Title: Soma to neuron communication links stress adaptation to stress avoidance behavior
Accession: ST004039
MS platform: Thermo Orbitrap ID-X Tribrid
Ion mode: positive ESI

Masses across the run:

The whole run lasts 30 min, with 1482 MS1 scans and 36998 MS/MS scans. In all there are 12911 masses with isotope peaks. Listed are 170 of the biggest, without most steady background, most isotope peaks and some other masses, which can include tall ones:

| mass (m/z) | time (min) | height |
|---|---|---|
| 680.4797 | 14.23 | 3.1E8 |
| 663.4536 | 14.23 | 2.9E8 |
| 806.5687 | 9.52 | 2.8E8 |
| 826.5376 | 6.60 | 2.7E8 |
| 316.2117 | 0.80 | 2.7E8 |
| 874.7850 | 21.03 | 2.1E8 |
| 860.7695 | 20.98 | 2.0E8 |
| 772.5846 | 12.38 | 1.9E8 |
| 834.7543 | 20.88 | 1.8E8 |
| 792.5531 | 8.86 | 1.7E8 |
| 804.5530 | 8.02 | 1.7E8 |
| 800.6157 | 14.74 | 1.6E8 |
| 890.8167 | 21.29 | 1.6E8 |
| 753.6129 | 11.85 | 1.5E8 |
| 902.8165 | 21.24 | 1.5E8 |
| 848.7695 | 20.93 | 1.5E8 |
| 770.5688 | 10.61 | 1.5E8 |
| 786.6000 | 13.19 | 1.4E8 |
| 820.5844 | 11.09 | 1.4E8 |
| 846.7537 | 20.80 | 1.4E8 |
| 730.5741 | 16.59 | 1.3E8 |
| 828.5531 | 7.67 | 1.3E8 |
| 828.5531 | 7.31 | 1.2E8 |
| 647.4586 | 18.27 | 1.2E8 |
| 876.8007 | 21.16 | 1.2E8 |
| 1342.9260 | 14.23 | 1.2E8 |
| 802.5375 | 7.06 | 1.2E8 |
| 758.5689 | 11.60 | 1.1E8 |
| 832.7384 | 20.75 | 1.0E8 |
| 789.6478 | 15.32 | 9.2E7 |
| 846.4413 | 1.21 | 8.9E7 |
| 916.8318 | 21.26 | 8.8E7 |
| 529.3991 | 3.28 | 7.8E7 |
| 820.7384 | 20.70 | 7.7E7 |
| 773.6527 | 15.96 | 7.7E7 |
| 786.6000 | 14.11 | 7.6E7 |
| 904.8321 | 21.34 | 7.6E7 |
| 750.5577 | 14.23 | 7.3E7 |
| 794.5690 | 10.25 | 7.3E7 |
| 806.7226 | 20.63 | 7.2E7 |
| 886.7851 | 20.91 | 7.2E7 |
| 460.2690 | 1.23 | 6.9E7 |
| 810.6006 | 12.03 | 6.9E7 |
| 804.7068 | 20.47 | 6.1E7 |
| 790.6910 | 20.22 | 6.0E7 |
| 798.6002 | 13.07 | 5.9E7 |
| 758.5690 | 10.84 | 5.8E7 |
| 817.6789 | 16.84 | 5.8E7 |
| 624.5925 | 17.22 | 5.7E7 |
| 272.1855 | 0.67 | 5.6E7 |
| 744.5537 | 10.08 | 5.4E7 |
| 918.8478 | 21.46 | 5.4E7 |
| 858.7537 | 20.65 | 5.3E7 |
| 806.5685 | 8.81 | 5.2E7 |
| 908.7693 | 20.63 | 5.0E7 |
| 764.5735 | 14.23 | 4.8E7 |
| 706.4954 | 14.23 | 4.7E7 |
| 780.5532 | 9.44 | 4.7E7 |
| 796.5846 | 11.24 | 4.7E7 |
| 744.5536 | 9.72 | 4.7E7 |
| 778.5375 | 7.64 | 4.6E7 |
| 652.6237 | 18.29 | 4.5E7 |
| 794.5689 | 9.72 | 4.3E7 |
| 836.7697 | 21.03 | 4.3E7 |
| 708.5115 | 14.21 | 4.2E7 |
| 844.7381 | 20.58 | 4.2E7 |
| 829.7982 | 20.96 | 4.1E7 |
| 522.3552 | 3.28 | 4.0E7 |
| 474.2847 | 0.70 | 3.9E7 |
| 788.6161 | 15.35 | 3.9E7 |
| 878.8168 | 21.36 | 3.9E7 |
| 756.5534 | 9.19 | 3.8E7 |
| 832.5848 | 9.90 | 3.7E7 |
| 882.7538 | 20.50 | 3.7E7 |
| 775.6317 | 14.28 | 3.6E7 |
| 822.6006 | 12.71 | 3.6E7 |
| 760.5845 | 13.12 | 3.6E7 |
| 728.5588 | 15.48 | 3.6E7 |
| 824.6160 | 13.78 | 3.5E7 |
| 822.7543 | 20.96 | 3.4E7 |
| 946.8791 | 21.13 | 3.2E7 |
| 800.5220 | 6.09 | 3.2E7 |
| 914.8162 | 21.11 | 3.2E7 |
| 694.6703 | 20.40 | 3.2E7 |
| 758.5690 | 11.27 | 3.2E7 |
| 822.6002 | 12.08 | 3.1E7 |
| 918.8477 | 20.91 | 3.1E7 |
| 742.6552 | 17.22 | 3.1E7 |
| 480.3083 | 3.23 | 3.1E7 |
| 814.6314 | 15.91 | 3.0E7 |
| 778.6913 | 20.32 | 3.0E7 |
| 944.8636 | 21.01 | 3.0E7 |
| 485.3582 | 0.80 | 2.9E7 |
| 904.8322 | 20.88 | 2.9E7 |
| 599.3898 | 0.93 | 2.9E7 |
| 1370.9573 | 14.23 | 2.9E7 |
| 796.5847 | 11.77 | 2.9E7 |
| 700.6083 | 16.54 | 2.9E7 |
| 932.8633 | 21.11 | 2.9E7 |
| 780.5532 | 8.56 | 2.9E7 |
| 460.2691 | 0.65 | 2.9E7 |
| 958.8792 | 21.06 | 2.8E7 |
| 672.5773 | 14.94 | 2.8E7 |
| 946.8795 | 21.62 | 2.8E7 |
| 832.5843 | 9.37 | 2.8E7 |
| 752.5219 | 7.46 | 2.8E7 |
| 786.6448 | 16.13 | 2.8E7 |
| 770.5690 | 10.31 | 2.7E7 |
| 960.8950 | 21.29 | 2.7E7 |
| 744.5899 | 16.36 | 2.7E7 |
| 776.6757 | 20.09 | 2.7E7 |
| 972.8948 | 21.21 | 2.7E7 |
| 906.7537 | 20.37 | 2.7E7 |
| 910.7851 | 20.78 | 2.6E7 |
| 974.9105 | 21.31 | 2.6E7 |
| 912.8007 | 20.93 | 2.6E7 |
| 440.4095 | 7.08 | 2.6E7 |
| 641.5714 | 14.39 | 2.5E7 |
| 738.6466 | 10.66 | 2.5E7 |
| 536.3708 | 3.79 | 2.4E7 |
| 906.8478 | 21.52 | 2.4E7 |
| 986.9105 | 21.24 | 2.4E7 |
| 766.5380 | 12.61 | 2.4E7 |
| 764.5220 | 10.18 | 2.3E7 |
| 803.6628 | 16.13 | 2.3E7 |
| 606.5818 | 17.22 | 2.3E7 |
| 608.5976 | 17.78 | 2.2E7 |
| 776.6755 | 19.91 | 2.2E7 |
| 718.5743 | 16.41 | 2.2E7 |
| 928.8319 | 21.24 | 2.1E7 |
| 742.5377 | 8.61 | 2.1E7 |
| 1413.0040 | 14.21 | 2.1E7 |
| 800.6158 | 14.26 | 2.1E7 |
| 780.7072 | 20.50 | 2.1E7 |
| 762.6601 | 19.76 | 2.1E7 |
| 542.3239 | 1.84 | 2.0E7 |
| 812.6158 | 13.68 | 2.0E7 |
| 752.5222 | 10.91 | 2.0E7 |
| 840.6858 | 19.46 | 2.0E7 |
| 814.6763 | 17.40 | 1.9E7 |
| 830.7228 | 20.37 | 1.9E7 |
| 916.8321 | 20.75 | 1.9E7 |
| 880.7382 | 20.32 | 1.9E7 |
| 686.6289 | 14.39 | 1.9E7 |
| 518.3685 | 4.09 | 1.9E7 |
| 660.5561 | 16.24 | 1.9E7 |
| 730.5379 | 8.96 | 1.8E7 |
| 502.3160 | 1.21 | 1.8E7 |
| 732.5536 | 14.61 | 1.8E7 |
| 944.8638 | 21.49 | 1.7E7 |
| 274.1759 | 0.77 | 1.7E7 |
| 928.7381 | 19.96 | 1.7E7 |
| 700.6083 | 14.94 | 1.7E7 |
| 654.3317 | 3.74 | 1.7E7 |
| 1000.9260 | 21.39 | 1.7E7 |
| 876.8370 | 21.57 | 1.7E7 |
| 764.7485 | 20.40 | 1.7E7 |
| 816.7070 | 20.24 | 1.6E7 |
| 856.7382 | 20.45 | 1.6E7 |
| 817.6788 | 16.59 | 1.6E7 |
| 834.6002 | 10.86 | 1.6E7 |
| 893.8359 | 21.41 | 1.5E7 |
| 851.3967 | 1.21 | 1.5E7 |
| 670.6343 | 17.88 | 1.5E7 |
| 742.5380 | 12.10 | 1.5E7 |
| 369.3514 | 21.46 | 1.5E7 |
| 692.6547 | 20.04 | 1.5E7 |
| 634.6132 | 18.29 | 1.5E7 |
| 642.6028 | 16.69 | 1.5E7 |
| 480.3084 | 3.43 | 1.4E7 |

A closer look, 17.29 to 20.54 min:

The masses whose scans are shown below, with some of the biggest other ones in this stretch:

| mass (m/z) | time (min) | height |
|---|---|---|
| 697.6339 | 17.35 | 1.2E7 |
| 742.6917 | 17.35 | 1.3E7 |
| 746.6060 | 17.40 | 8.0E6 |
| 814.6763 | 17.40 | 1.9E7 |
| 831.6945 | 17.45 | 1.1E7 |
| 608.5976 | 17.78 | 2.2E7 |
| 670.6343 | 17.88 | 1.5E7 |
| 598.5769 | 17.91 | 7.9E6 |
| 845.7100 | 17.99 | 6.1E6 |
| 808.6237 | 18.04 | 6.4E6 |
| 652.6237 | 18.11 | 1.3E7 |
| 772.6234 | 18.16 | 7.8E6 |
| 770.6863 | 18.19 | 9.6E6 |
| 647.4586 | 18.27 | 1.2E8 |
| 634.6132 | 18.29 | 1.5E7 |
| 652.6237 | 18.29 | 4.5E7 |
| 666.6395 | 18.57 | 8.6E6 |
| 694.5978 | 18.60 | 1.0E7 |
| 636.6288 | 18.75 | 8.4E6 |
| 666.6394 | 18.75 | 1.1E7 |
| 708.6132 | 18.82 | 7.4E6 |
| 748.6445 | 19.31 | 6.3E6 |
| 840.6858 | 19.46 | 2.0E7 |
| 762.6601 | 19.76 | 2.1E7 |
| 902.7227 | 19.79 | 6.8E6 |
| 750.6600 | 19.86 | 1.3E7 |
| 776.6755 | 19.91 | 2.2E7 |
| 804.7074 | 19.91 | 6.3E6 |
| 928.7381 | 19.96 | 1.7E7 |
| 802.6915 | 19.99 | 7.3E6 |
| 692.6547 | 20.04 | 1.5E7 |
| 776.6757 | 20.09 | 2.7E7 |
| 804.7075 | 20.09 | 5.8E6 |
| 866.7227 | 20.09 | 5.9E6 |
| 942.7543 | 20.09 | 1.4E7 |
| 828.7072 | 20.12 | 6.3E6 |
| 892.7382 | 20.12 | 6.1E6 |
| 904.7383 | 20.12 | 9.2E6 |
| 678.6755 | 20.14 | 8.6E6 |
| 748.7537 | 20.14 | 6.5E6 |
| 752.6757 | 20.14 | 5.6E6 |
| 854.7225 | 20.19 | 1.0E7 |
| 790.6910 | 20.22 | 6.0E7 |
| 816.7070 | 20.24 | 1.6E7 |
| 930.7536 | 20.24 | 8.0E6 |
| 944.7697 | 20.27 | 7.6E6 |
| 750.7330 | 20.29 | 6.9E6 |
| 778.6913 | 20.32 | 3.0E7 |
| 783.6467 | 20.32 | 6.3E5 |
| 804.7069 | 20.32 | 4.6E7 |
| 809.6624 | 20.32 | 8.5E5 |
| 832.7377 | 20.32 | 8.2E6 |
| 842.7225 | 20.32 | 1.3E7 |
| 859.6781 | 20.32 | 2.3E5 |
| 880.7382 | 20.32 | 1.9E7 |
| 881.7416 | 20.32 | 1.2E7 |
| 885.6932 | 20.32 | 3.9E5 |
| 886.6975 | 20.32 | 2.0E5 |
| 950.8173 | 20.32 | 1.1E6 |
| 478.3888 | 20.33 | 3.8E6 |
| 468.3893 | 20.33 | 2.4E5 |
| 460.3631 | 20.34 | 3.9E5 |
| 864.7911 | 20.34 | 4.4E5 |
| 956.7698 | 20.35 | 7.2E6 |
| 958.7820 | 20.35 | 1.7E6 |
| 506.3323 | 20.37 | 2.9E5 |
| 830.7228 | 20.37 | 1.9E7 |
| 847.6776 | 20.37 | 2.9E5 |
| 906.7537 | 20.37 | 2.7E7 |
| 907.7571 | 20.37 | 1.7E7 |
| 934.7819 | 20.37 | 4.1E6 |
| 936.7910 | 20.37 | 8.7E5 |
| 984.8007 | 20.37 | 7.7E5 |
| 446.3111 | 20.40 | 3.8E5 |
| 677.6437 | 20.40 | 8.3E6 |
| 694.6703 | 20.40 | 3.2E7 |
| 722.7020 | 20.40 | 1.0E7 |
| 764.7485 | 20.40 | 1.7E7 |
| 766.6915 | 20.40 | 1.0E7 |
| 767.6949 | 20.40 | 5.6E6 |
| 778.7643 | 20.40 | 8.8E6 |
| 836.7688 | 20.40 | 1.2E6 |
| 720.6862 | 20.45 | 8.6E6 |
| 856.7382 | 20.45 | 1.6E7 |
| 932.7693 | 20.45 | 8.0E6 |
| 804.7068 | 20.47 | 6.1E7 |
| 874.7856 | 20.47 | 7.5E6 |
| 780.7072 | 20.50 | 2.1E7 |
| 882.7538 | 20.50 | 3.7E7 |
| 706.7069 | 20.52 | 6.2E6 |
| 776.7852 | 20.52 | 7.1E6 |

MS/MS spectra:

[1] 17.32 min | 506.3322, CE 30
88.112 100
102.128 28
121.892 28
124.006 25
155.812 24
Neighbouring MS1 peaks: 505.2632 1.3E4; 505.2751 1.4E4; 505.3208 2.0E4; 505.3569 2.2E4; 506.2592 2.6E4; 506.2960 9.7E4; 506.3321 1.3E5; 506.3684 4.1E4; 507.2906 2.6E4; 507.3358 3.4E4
Small ions: 102.128 C6H16N+, 88.112 C5H14N+. The spectrum may be mixed.

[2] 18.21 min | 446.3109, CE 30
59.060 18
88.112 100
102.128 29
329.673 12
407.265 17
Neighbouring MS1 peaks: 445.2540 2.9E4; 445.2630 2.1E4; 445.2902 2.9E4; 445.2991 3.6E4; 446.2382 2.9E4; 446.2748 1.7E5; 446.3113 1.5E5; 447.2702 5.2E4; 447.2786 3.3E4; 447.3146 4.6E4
Small ions: 102.128 C6H16N+, 88.112 C5H14N+, 59.060 C2H7N2+. The spectrum may be mixed.

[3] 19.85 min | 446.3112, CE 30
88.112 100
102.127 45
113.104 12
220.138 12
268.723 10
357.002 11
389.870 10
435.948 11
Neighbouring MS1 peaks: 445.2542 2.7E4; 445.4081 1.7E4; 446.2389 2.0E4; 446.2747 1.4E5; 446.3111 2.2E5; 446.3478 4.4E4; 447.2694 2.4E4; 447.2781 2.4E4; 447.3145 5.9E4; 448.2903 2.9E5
Small ions: 102.127 C6H16N+, 88.112 C5H14N+. Tentative formulas, best first: C23H44NO7+, score 0.45.

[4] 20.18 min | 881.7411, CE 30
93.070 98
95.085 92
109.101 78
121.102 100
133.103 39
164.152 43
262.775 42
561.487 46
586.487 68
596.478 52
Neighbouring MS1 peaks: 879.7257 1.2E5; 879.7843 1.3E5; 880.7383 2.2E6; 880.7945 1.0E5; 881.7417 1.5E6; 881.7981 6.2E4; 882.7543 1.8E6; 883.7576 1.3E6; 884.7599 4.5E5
Tentative composition C56H98NO6+.

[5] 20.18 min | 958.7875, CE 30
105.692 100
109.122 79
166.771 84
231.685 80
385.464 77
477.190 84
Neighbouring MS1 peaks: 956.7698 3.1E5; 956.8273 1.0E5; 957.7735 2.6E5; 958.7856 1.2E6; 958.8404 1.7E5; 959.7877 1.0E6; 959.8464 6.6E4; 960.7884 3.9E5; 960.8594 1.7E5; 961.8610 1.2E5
Tentative composition C62H104NO6+. A better scan would help confirm this. Much of the strong signal is not assigned to this ion.

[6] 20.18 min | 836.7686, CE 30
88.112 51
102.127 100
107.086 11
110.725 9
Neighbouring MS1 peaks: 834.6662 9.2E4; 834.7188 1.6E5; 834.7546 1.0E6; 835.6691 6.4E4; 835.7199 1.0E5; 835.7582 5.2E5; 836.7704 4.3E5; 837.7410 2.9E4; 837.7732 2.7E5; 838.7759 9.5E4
Tentative composition C52H102NO6+. A better scan would help confirm this. (p = 0.74).
Assigned peaks:
- 107.086 C8H11+

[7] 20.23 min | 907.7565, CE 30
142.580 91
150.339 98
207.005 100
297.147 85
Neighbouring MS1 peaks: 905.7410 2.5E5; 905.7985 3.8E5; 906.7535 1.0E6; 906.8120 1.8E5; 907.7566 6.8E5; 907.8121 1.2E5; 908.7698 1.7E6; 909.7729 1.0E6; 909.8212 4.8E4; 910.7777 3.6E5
Ion formula C58H100NO6+; adduct and structure open. The selected precursor is its M+1 isotope peak.

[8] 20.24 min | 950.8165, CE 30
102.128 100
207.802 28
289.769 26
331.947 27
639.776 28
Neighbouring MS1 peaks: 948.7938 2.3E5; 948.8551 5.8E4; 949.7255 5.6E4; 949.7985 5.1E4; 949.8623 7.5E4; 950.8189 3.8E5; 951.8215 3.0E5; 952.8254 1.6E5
Tentative composition C61H108NO6+.

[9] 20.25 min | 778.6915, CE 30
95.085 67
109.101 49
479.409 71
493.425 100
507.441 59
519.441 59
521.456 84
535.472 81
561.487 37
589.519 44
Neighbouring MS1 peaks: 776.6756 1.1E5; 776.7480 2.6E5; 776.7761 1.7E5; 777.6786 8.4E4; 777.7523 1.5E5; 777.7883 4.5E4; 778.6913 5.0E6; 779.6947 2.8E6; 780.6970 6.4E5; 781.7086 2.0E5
Level 3: TG 45:2 | C48H88O6 | [M+NH4]+.
Assigned peaks:
- 95.085 C7H11+
- 109.101 C8H13+
- 479.409 C30H55O4+
- 493.425 C31H57O4+
- 507.441 C32H59O4+
- 519.441 C33H59O4+
- 521.456 C33H61O4+
- 535.472 C34H63O4+
- 561.487 C36H65O4+
- 589.519 C38H69O4+

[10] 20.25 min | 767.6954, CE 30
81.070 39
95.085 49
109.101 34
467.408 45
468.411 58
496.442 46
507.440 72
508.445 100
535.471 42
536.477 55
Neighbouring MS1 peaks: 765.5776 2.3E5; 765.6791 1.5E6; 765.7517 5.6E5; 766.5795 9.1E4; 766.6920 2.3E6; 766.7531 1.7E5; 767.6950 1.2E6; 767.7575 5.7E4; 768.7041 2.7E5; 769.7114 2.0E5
Ion formula C47H92NO6+; adduct and structure open. (p = 0.98) Class: Glycerolipids. The selected precursor is its M+1 isotope peak.

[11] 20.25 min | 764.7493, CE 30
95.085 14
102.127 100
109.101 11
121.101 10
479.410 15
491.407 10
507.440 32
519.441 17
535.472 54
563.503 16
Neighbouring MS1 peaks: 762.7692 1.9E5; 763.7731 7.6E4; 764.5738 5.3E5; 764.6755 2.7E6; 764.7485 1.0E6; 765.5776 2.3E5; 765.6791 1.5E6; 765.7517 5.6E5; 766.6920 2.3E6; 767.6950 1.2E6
Tentative composition C49H98NO4+. Much of the strong signal is not assigned to this ion. The spectrum may be mixed.

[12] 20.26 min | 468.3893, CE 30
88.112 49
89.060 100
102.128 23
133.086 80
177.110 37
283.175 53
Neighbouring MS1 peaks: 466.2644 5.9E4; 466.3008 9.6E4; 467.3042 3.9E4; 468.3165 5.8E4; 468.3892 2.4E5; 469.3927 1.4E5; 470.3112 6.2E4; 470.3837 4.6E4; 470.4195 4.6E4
Ion formula C24H54NO7+; adduct and structure open. (p = 0.93). Class: Organooxygen compounds.
Assigned peaks:
- 283.175 C12H27O7+

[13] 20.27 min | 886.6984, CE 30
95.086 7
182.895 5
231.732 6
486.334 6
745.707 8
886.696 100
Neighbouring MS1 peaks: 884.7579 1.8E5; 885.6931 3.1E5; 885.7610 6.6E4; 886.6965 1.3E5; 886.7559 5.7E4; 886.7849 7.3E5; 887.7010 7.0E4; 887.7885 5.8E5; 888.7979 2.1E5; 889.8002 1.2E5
Ion formula C56H94NaO6+; adduct and structure open. The selected precursor is its M+1 isotope peak. The spectrum may be mixed.

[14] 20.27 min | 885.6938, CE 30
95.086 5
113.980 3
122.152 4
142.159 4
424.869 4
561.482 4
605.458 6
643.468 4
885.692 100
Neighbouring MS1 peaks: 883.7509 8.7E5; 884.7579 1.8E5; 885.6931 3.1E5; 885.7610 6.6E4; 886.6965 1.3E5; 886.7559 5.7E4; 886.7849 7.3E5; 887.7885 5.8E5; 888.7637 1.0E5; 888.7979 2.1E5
Ion formula C56H94NaO6+; adduct and structure open. A better scan would help confirm this.

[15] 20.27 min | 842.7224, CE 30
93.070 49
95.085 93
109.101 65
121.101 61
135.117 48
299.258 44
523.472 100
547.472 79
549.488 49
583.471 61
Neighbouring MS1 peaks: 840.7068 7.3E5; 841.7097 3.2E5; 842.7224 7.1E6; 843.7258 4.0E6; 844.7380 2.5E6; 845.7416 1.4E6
Ion formula C53H96NO6+; adduct and structure open. (p = 0.99). Class: Glycerolipids.
Assigned peaks:
- 93.070 C7H9+
- 95.085 C7H11+
- 109.101 C8H13+
- 121.101 C9H13+
- 135.117 C10H15+
- 299.258 C18H35O3+
- 523.472 C33H63O4+
- 547.472 C35H63O4+
- 549.488 C38H63NO+•
- 583.471 C38H63O4+

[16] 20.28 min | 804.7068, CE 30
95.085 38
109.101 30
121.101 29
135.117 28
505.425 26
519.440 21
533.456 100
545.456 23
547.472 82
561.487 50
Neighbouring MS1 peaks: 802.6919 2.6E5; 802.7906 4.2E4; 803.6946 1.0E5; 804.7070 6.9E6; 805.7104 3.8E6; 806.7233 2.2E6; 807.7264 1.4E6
[M+NH4]+ of TG 47:3, C50H90O6 (rule-based lipid annotation).
Assigned peaks:
- 95.085 C7H11+
- 109.101 C8H13+
- 121.101 C9H13+
- 135.117 C10H15+
- 505.425 C32H57O4+
- 519.440 C33H59O4+
- 533.456 C34H61O4+
- 545.456 C35H61O4+
- 547.472 C35H63O4+
- 561.487 C36H65O4+

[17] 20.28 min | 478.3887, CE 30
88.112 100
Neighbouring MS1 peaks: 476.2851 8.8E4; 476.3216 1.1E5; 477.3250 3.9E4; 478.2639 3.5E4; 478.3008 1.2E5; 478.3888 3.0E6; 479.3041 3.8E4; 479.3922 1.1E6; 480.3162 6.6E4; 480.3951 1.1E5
Ion formula C29H52NO4+; adduct and structure open. (p = 0.93). Class: Steroids and steroid derivatives.
Assigned peaks:
- 88.112 C5H14N+

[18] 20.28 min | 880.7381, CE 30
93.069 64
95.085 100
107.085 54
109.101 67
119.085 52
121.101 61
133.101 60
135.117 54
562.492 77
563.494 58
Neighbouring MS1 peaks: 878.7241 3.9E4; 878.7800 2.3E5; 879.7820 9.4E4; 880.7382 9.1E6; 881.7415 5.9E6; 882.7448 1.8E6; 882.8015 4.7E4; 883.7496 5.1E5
Tentative composition C56H98NO6+.
Assigned peaks:
- 93.069 C7H9+
- 95.085 C7H11+
- 107.085 C8H11+
- 109.101 C8H13+
- 119.085 C9H11+
- 121.101 C9H13+
- 133.101 C10H13+
- 135.117 C10H15+

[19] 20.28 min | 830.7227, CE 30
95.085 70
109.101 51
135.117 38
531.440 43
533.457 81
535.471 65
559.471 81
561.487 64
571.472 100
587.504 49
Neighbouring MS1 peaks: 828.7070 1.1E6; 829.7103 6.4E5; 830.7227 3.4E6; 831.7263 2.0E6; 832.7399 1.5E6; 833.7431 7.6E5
Lipid: TG 49:4 (C52H92O6, [M+NH4]+).
Assigned peaks:
- 95.085 C7H11+
- 109.101 C8H13+
- 135.117 C10H15+
- 531.440 C34H59O4+
- 533.457 C34H61O4+
- 535.471 C34H63O4+
- 559.471 C36H63O4+
- 561.487 C36H65O4+
- 571.472 C37H63O4+
- 587.504 C38H67O4+

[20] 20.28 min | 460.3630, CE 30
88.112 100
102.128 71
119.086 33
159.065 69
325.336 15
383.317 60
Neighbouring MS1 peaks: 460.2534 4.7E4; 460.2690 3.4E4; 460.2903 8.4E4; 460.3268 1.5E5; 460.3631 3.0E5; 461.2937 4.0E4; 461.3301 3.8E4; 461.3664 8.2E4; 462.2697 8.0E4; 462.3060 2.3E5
Ion formula C25H50NO6+; adduct and structure open. (p = 0.96).
Assigned peaks:
- 119.086 C9H11+
- 159.065 C7H11O4+

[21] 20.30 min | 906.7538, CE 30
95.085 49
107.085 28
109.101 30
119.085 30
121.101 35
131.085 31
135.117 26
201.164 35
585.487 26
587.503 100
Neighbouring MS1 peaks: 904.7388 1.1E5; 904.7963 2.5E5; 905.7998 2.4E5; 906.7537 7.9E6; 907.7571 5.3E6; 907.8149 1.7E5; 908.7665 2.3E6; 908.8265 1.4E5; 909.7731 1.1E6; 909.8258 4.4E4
Lipid: TG 55:8 (C58H96O6, [M+NH4]+).
Assigned peaks:
- 95.085 C7H11+
- 107.085 C8H11+
- 109.101 C8H13+
- 119.085 C9H11+
- 121.101 C9H13+
- 131.085 C10H11+
- 135.117 C10H15+
- 201.164 C15H21+
- 585.487 C38H65O4+
- 587.503 C38H67O4+

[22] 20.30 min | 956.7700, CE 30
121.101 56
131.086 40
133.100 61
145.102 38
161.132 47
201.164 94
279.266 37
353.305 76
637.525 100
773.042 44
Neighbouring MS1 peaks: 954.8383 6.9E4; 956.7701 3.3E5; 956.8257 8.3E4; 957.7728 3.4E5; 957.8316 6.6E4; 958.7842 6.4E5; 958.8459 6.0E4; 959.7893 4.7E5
Ion formula C62H102NO6+; adduct and structure open. (p = 0.98). Class: Glycerolipids.
Assigned peaks:
- 121.101 C9H13+
- 131.086 C10H11+
- 133.100 C10H13+
- 161.132 C12H17+
- 201.164 C15H21+
- 353.305 C22H41O3+
- 637.525 C38H71NO6+•

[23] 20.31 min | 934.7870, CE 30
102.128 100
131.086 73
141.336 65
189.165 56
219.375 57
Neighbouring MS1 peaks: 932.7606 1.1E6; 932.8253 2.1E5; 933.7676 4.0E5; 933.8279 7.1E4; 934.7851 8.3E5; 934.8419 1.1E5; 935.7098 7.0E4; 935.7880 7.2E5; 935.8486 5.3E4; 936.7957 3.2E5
Tentative composition C60H104NO6+. A better scan would help confirm this.

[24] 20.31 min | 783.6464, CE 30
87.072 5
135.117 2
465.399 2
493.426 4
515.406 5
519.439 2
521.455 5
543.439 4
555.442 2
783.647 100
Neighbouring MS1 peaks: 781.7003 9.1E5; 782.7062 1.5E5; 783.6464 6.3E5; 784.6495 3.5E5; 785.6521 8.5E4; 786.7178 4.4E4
Comes out with scan 9, and together they fit one molecule, C48H88O6, as [M+NH4]+ there and [M+Na]+ here. So this ion is probably C48H88NaO6+.
Assigned peaks:
- 135.117 C10H15+
- 515.406 C31H56NaO4+
- 521.455 C33H61O4+
- 543.439 C35H59O4+
- 783.647 precursor

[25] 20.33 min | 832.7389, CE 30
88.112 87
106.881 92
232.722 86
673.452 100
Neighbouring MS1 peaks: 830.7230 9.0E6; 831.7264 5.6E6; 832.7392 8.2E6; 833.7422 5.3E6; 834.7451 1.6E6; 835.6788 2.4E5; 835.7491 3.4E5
Tentative composition C52H98NO6+. Much of the strong signal is not assigned to this ion.

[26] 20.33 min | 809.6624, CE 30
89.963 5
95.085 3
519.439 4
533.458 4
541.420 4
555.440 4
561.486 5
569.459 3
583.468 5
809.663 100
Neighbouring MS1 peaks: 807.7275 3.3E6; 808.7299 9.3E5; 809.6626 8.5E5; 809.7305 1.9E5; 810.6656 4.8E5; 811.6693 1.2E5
Elutes with scan 16, and together they fit one molecule, C50H90O6, as [M+NH4]+ there and [M+Na]+ here. So this ion is probably C50H90NaO6+.
Assigned peaks:
- 95.085 C7H11+
- 555.440 C36H59O4+
- 583.468 C36H64NaO4+
- 809.663 precursor

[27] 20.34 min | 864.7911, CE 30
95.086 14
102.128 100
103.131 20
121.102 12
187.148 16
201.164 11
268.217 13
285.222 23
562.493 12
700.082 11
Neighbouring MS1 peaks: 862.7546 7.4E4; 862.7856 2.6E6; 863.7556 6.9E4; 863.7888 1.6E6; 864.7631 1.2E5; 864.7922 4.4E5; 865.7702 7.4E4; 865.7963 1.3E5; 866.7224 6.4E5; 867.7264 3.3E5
Tentative composition C54H104NO6+. The selected precursor is its M+2 isotope peak. (p = 0.83)

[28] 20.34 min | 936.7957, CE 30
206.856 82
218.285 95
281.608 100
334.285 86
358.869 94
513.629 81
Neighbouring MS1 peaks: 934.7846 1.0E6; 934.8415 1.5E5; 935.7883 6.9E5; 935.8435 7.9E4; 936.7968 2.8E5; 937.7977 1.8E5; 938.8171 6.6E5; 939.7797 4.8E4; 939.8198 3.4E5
Tentative composition C58H107NNaO6+. Another ion of the same compound would help confirm this. Much of the strong signal is not assigned to this ion.

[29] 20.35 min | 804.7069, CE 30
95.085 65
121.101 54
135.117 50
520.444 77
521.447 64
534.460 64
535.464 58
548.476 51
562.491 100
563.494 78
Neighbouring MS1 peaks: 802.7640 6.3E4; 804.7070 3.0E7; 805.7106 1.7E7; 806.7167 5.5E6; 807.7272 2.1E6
triacylglycerol; TG 47:3; C50H90O6; [M+NH4]+.
Assigned peaks:
- 95.085 C7H11+
- 121.101 C9H13+
- 135.117 C10H15+

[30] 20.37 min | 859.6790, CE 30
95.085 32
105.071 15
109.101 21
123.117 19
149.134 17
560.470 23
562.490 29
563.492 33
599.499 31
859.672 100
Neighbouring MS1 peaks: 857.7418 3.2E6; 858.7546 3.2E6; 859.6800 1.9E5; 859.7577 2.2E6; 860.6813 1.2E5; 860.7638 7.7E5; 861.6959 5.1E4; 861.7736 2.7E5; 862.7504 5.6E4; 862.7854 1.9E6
Ion formula C54H92NaO6+; adduct and structure open. (p = 0.98) Class: Glycerolipids. Another ion of the same compound would help confirm this. The spectrum may be mixed.
Assigned peaks:
- 95.085 C7H11+
- 105.071 C8H9+
- 109.101 C8H13+
- 123.117 C9H15+
- 599.499 C37H68NaO4+
- 859.672 precursor

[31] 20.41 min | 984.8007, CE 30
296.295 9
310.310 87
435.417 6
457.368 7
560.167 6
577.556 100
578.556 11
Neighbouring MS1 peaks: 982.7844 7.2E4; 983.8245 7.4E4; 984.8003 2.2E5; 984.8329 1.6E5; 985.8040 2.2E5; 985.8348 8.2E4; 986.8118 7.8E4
Tentative composition C62H107NNaO6+. Another ion of the same compound would help confirm this. (p = 0.55).
Assigned peaks:
- 296.295 C19H38NO+
- 310.310 C20H40NO+
- 435.417 C27H56NaO2+
- 577.556 C38H73O3+

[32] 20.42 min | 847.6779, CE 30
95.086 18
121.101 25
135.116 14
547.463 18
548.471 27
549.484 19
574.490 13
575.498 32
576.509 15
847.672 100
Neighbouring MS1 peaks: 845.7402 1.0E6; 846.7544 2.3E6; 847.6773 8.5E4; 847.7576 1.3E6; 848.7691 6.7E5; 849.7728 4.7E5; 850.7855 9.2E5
Ion formula C53H92NaO6+; adduct and structure open. (p = 0.94) Class: Glycerolipids. Another ion of the same compound would help confirm this. The spectrum may be mixed.
Assigned peaks:
- 95.086 C7H11+
- 121.101 C9H13+
- 135.116 C10H15+
- 549.484 C33H66NaO4+
- 847.672 precursor

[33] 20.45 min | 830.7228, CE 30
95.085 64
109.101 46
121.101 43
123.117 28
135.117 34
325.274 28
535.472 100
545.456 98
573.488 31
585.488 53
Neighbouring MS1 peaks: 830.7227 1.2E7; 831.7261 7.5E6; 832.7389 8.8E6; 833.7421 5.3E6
Lipid: TG 49:4 (C52H92O6, [M+NH4]+).
Assigned peaks:
- 95.085 C7H11+
- 109.101 C8H13+
- 121.101 C9H13+
- 123.117 C9H15+
- 135.117 C10H15+
- 535.472 C34H63O4+
- 545.456 C35H61O4+
- 573.488 C37H65O4+
- 585.488 C38H65O4+

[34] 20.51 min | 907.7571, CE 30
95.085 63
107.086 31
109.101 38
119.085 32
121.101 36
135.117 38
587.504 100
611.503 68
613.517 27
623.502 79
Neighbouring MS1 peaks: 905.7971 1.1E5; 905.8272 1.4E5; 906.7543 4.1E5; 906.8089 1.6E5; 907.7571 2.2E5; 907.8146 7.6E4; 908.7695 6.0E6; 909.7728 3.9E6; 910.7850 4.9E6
Ion formula C58H100NO6+; adduct and structure open. The selected precursor is its M+1 isotope peak. (p = 0.94)

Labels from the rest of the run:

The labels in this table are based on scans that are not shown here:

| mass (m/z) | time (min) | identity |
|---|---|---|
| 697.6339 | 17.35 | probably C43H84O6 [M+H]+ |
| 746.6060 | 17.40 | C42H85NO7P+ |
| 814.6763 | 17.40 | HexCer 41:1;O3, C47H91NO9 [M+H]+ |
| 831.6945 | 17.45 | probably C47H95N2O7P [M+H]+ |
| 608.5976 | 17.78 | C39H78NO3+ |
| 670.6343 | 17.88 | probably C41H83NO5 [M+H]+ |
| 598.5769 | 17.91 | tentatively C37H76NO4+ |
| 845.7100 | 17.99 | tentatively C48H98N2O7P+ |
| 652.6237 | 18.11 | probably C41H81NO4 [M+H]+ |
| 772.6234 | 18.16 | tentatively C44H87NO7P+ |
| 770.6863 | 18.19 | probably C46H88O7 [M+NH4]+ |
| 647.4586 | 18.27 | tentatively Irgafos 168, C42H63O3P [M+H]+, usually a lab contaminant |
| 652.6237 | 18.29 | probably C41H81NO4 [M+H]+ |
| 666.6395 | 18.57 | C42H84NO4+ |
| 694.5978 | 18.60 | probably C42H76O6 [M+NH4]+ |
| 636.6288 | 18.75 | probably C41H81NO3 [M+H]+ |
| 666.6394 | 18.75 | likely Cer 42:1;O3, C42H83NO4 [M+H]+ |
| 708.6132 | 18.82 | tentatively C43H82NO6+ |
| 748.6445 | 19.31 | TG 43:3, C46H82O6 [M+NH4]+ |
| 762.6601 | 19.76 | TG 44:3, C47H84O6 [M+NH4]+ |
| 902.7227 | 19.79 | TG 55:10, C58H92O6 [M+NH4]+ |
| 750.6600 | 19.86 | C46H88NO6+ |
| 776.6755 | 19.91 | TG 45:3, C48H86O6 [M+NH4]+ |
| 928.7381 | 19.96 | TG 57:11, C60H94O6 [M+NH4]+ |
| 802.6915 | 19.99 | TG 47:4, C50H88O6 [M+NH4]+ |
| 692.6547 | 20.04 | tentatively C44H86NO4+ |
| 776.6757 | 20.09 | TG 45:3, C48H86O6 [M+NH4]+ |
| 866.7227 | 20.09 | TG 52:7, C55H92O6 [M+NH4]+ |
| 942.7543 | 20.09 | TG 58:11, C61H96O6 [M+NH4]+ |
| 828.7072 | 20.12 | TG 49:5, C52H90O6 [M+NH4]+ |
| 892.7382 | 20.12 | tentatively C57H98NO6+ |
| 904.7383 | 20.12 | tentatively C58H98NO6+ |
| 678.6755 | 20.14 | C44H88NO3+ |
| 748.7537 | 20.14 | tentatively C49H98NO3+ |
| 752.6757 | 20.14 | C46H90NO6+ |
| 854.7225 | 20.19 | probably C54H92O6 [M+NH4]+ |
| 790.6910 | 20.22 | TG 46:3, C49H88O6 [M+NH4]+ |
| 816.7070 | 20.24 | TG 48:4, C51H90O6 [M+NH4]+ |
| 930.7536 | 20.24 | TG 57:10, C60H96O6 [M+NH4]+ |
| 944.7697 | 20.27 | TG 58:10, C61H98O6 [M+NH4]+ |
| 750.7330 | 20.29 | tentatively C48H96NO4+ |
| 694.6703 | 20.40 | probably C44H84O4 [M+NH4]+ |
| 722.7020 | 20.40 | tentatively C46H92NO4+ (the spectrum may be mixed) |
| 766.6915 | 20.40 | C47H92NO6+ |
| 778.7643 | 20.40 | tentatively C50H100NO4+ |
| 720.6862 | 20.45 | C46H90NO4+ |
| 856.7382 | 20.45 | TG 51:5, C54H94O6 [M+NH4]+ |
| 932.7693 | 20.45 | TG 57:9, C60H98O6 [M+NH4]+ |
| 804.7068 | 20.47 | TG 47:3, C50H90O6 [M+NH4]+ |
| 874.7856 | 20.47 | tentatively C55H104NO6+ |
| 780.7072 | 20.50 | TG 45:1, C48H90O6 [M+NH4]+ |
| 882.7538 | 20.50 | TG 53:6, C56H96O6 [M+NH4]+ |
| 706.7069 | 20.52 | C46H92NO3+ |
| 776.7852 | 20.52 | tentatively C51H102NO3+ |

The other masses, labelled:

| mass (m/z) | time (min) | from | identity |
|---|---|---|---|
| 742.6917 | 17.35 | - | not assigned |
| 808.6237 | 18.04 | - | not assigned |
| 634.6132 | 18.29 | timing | probably [M+H-H2O]+ of the molecule that gives 652.6237 (C41H81NO4) |
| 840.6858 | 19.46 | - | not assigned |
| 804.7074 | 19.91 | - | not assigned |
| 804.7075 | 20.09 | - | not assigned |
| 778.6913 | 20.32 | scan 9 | TG 45:2, C48H88O6 [M+NH4]+ |
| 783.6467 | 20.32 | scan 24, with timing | probably [M+Na]+ of the molecule that gives 778.6913 (TG 45:2) |
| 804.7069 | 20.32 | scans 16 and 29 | TG 47:3, C50H90O6 [M+NH4]+ |
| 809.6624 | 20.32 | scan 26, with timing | probably [M+Na]+ of the molecule that gives 804.7069 (TG 47:3) |
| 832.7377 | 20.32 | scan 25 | tentatively C52H98NO6+ (the spectrum may be mixed) |
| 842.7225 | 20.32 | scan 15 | C53H96NO6+ |
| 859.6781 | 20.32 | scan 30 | probably C54H92NaO6+ (the spectrum may be mixed) |
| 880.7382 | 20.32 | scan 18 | tentatively C56H98NO6+ |
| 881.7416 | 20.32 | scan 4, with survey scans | probably an isotope peak of 880.7382 |
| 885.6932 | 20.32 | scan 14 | probably C56H94NaO6+ |
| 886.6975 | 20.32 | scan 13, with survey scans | probably an isotope peak of 885.6932 |
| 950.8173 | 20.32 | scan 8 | tentatively C61H108NO6+ |
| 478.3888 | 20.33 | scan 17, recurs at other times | C29H52NO4+ (perhaps background, or a peak's tail) |
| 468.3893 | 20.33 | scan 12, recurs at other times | C24H54NO7+ (perhaps background, or a peak's tail) |
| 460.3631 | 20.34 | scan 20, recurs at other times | C25H50NO6+ (perhaps background, or a peak's tail) |
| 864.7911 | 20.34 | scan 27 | perhaps an isotope peak of C54H104NO6+ |
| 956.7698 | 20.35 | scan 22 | C62H102NO6+ |
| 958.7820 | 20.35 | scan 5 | tentatively C62H104NO6+ (the spectrum may be mixed) |
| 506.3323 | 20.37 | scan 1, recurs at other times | not assigned (perhaps background, or a peak's tail) |
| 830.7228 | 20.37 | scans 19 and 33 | TG 49:4, C52H92O6 [M+NH4]+ |
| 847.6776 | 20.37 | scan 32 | probably C53H92NaO6+ (the spectrum may be mixed) |
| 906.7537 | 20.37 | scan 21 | TG 55:8, C58H96O6 [M+NH4]+ |
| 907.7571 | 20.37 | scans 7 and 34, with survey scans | probably an isotope peak of 906.7537 |
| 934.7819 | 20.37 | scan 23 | tentatively C60H104NO6+ |
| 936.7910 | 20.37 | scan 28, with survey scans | probably an isotope peak of 934.7819, and not the ion that its scan alone suggests |
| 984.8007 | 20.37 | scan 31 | tentatively C62H107NNaO6+ |
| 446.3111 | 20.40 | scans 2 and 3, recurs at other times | not assigned (perhaps background, or a peak's tail) |
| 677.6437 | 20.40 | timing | probably [M+H]+ of the molecule that gives 694.6703 (C44H84O4) |
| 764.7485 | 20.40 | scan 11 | tentatively C49H98NO4+ (the spectrum may be mixed) |
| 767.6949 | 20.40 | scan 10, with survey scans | probably an isotope peak of 766.6915 |
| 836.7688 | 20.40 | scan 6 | tentatively C52H102NO6+ |

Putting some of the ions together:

- At 18.29 min, 2 masses probably come from one molecule, C41H81NO4: 652.6237 [M+H]+ and 634.6132 [M+H-H2O]+.
- At 20.32 min, 2 masses probably come from one molecule, TG 47:3 (C50H90O6): 804.7069 [M+NH4]+ and 809.6624 [M+Na]+.
- At 20.32 min, 2 masses probably come from one molecule, TG 45:2 (C48H88O6): 778.6913 [M+NH4]+ and 783.6467 [M+Na]+.
- At 20.40 min, 2 masses probably come from one molecule, C44H84O4: 694.6703 [M+NH4]+ and 677.6437 [M+H]+.